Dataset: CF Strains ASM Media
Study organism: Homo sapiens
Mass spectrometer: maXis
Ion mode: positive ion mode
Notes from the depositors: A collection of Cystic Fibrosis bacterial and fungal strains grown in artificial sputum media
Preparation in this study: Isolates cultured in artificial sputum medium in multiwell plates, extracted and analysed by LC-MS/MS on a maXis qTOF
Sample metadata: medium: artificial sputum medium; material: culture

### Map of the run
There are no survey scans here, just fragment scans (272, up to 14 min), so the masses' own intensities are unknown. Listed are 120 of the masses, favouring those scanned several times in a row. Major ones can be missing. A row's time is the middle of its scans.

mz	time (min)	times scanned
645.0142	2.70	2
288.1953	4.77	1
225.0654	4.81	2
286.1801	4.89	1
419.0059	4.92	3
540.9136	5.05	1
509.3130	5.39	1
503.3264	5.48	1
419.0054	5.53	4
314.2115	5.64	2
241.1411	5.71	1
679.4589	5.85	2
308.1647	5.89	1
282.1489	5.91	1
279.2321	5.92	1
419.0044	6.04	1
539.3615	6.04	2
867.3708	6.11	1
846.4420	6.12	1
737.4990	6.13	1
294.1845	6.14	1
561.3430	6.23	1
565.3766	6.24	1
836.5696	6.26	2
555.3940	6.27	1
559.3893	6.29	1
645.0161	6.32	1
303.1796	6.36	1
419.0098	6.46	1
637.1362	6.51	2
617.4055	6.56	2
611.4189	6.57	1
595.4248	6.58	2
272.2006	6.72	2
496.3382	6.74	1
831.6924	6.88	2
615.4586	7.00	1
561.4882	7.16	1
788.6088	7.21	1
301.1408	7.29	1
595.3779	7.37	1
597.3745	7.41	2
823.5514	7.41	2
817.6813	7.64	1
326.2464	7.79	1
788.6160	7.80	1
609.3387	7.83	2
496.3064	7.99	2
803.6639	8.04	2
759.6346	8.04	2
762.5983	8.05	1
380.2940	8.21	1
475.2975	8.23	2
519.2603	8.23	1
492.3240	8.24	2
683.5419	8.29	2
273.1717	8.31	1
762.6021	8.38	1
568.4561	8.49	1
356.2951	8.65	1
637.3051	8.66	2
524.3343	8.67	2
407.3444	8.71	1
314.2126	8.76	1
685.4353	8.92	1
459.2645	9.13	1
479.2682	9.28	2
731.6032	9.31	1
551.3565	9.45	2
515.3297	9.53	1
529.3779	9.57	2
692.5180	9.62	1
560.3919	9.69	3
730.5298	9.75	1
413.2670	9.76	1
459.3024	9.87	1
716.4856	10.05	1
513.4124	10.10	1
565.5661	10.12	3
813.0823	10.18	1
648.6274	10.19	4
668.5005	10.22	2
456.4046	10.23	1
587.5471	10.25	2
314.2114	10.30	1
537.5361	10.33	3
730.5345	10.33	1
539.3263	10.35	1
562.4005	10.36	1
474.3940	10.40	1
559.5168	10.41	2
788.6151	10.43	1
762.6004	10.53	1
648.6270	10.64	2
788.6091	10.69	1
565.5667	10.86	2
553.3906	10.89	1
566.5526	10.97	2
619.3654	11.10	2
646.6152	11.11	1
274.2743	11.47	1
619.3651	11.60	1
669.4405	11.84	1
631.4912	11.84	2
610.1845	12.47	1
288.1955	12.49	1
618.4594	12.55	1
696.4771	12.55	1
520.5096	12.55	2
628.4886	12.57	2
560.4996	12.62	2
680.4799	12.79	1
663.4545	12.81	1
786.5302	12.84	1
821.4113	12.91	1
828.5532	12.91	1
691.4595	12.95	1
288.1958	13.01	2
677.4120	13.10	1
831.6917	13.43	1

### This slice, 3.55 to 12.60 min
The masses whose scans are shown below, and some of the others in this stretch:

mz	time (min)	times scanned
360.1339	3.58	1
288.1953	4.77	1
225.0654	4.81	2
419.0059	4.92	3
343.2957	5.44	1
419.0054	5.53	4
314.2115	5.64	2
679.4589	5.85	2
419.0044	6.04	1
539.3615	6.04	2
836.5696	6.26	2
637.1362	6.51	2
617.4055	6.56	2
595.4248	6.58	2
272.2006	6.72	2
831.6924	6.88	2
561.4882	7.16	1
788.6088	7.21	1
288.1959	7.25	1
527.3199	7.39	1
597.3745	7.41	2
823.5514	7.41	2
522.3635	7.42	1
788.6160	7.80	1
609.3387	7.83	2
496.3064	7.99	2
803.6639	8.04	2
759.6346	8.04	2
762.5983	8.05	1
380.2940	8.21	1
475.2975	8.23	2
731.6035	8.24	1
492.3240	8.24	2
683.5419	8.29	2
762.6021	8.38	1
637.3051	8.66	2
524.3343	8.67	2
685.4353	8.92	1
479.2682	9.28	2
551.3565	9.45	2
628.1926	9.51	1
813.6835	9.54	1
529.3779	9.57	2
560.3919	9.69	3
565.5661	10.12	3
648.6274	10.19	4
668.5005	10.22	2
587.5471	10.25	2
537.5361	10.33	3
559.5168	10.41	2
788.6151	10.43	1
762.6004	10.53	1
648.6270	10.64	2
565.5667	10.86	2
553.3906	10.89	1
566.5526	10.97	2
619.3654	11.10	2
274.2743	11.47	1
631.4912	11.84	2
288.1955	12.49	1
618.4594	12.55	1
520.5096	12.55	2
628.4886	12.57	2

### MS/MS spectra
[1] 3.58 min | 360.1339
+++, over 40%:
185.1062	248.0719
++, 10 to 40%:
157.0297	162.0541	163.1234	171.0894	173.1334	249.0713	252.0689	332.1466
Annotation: Best formula C21H17N3O3 as [M+H]+; not identified further.
Peak formulas, by exact mass: 162.0541 C9H8NO2+; 185.1062 C12H13N2+; 248.0719 C16H10NO2+

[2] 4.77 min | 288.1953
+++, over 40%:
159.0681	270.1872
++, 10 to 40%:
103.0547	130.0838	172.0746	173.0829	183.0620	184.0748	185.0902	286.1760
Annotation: Ion formula C18H26NO2+; adduct and structure open. Likely class: Quinolines and derivatives.
Peak formulas, by exact mass: 103.0547 C8H7+; 172.0746 C11H10NO+; 270.1872 C18H24NO+

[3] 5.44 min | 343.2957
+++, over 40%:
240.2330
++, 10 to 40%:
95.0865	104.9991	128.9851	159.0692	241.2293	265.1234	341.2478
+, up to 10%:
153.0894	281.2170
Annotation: Ion formula C19H39N2O3+; adduct and structure open. Likely class: Carboxylic acids and derivatives.
Peak formulas, by exact mass: 95.0865 C7H11+; 240.2330 C15H30NO+; 241.2293 C14H29N2O+

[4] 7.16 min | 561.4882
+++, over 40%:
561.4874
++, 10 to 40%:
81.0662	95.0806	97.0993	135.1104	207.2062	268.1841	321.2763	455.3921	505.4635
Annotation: Best ion formula, uncertain: C36H65O4+. Much of the strong signal is not assigned to this ion.

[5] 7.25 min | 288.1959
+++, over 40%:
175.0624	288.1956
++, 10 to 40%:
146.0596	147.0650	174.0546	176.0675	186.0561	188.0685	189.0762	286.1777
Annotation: Ion formula C18H26NO2+; adduct and structure open. Likely class: Quinolines and derivatives.
Peak formulas, by exact mass: 146.0596 C9H8NO+; 174.0546 C10H8NO2+; 288.1956 precursor

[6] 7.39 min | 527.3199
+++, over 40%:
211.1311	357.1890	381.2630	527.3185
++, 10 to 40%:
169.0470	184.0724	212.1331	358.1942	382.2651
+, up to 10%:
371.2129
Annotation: [M+Na]+ of C26H48O9; probably Rha-C10-C10, CCCCCCCC(CC(=O)O)OC(=O)CC(CCCCCCC)OC1OC(C)C(O)C(O)C1O or a near isomer. Likely class: Fatty Acyls.
Peak formulas, by exact mass: 169.0470 C6H10NaO4+; 211.1311 C10H20NaO3+; 527.3185 precursor

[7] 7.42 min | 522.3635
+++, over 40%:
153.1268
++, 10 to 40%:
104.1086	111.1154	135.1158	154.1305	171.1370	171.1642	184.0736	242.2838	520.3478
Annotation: Appears at about the same time as scan 6, and the two masses fit one molecule, C26H48O9, as [M+Na]+ there and [M+NH4]+ here. So this ion is probably C26H52NO9+.
Peak formulas, by exact mass: 135.1158 C10H15+; 153.1268 C10H17O+; 171.1370 C10H19O2+; 242.2838 C16H36N+

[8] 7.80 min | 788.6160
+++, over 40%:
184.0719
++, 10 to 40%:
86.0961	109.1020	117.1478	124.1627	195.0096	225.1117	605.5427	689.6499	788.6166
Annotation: Level 3: PC 36:1 | C44H86NO8P | [M+H]+.
Peak formulas, by exact mass: 86.0961 C5H12N+; 109.1020 C8H13+; 184.0719 C5H15NO4P+; 225.1117 C12H17O4+; 788.6166 precursor

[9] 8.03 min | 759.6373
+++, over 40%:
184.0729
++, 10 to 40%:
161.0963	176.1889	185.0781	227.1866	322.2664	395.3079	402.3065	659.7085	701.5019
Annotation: [M+H]+ of SM 38:1;O2, C43H87N2O6P (rule-based lipid annotation).
Peak formulas, by exact mass: 161.0963 C11H13O+; 184.0729 C5H15NO4P+

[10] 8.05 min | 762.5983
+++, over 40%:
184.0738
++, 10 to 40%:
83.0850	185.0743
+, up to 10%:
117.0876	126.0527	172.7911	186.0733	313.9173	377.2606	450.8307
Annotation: [M+H]+ of PC 34:0, C42H84NO8P (rule-based lipid annotation).
Peak formulas, by exact mass: 83.0850 C6H11+; 184.0738 C5H15NO4P+

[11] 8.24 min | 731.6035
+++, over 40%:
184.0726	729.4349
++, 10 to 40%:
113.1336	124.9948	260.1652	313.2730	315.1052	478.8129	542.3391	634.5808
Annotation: Fragments are those of a sphingomyelin. Mass fits SM 36:1;O2, C41H83N2O6P, as [M+H]+.
Peak formulas, by exact mass: 113.1336 C8H17+; 184.0726 C5H15NO4P+; 260.1652 C16H22NO2+; 313.2730 C19H37O3+

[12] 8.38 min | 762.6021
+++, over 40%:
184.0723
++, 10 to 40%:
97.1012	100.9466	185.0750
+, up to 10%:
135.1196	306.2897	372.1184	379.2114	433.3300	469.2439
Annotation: PC 34:0, C42H84NO8P, [M+H]+; phosphatidylcholine by its class-specific fragments.
Peak formulas, by exact mass: 97.1012 C7H13+; 184.0723 C5H15NO4P+

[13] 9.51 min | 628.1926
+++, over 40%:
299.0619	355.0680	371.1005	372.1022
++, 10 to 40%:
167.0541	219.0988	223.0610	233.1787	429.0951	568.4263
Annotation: Unassigned.

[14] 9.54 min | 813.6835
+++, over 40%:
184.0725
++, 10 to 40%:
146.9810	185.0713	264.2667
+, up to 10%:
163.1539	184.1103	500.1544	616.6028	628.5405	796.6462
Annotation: Likely the lipid SM 42:2;O2 (C47H93N2O6P, [M+H]+).
Peak formulas, by exact mass: 184.0725 C5H15NO4P+; 184.1103 C6H19NO3P+; 264.2667 C18H34N+; 616.6028 C41H78NO2+; 628.5405 C37H75NO4P+

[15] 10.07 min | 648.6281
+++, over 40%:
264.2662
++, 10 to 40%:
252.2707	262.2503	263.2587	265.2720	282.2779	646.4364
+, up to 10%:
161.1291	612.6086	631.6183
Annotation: Level 3: Cer 42:2;O2 | C42H81NO3 | [M+H]+.
Peak formulas, by exact mass: 252.2707 C17H34N+; 282.2779 C18H36NO+; 612.6086 C42H78NO+

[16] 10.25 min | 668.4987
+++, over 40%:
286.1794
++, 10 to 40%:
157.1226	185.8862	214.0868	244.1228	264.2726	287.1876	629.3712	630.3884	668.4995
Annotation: Candidate ion formulas, none certain: C36H72NNaO6P+, score 0.10.

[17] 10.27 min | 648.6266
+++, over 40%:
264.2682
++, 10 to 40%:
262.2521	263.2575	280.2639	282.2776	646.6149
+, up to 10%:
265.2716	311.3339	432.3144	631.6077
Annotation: Cer 42:2;O2, C42H81NO3, [M+H]+; ceramide by its class-specific fragments.
Peak formulas, by exact mass: 262.2521 C18H32N+; 264.2682 C18H34N+; 280.2639 C18H34NO+; 282.2776 C18H36NO+; 631.6077 C42H79O3+

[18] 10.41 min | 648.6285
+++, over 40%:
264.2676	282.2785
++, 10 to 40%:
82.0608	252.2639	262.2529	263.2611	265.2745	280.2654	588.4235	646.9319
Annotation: The fragments point to ceramide: Cer 18:1;O2/24:1, C42H81NO3, [M+H]+.
Peak formulas, by exact mass: 262.2529 C18H32N+; 264.2676 C18H34N+; 280.2654 C18H34NO+; 282.2785 C18H36NO+

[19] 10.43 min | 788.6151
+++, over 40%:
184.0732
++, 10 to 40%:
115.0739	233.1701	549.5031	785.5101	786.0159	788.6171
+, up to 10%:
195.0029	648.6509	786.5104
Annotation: Lipid: PC 36:1 (C44H86NO8P, [M+H]+).
Peak formulas, by exact mass: 184.0732 C5H15NO4P+; 549.5031 C32H70O4P+; 788.6171 precursor

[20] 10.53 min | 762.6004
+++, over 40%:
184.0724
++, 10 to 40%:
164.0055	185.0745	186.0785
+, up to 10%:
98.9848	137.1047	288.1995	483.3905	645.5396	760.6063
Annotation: [M+H]+ of PC 34:0, C42H84NO8P (rule-based lipid annotation).
Peak formulas, by exact mass: 98.9848 H4O4P+; 184.0724 C5H15NO4P+; 645.5396 C41H74O3P+

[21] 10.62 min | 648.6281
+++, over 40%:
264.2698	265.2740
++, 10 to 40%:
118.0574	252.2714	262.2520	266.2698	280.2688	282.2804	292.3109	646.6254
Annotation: Cer 42:2;O2, C42H81NO3, [M+H]+; ceramide by its class-specific fragments. Sum composition; the individual chains are not resolved.
Peak formulas, by exact mass: 262.2520 C18H32N+; 264.2698 C18H34N+; 282.2804 C18H36NO+

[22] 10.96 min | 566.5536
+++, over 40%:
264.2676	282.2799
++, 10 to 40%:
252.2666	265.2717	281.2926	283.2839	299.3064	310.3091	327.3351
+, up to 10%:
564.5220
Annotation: Fragments are those of a ceramide. Mass fits Cer 18:1;O2/18:0, C36H71NO3, as [M+H]+.
Peak formulas, by exact mass: 252.2666 C17H34N+; 264.2676 C18H34N+; 282.2799 C18H36NO+; 310.3091 C20H40NO+

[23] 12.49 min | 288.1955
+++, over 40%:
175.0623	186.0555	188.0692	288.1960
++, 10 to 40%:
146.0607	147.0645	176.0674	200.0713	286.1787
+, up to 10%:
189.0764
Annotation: Ion formula C18H26NO2+; adduct and structure open. Likely class: Quinolines and derivatives.
Peak formulas, by exact mass: 146.0607 C9H8NO+; 188.0692 C11H10NO2+; 288.1960 precursor

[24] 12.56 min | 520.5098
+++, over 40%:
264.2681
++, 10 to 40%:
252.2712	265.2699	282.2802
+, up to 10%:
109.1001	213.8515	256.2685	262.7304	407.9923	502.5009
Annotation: ceramide; Cer 18:1;O2/16:0; C34H67NO3; [M+H-H2O]+.
Peak formulas, by exact mass: 109.1001 C8H13+; 264.2681 C18H34N+; 282.2802 C18H36NO+; 502.5009 C34H64NO+

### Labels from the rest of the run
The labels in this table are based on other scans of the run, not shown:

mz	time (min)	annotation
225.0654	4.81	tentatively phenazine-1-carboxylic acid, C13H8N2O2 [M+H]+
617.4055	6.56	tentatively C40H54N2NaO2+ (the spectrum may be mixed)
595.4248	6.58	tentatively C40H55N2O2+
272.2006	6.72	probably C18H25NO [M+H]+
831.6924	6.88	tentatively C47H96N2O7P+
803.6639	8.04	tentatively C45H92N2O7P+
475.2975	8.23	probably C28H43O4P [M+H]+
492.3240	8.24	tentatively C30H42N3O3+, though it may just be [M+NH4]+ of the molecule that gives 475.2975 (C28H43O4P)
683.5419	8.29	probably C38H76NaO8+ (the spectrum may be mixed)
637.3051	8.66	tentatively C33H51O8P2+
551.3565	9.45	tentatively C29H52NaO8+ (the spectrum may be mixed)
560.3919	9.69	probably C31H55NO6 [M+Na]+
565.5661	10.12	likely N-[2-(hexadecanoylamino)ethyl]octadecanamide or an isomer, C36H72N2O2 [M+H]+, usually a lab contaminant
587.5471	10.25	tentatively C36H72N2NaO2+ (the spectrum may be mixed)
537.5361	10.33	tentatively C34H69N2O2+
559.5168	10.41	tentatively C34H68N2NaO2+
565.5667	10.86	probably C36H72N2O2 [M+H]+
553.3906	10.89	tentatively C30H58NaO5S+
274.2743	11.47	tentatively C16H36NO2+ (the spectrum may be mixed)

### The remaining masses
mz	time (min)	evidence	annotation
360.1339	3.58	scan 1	probably C21H17N3O3 [M+H]+
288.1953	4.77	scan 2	C18H26NO2+
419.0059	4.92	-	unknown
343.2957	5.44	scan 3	C19H39N2O3+
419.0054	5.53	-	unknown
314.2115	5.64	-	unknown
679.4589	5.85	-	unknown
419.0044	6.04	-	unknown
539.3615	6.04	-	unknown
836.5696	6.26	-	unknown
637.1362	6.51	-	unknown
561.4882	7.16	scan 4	tentatively C36H65O4+ (the spectrum may be mixed)
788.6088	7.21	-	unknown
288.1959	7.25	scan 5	C18H26NO2+
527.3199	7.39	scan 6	likely Rha-C10-C10 or an isomer, C26H48O9 [M+Na]+
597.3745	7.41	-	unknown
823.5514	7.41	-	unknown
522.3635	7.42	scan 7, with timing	probably [M+NH4]+ of the molecule that gives 527.3199 (likely Rha-C10-C10 or an isomer)
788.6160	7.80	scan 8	PC 36:1, C44H86NO8P [M+H]+
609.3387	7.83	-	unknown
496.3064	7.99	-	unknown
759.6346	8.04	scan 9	SM 38:1;O2, C43H87N2O6P [M+H]+
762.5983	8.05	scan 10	PC 34:0, C42H84NO8P [M+H]+
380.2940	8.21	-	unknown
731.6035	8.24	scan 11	SM 36:1;O2, C41H83N2O6P [M+H]+
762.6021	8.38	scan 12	PC 34:0, C42H84NO8P [M+H]+
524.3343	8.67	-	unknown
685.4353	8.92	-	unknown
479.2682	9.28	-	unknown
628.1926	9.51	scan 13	unknown
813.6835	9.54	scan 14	likely SM 42:2;O2, C47H93N2O6P [M+H]+
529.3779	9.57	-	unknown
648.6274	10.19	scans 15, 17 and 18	Cer 42:2;O2, C42H81NO3 [M+H]+
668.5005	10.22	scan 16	unknown
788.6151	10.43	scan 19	PC 36:1, C44H86NO8P [M+H]+
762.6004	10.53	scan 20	PC 34:0, C42H84NO8P [M+H]+
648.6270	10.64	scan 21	Cer 42:2;O2, C42H81NO3 [M+H]+
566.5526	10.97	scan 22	Cer 18:1;O2/18:0, C36H71NO3 [M+H]+
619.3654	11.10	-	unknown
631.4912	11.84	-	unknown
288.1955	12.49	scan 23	C18H26NO2+
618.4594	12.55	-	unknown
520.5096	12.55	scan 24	Cer 18:1;O2/16:0, C34H67NO3 [M+H-H2O]+
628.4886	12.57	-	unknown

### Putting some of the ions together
- At 7.39 min, 2 masses probably come from one molecule, likely Rha-C10-C10 or an isomer (C26H48O9): 527.3199 [M+Na]+ and 522.3635 [M+NH4]+.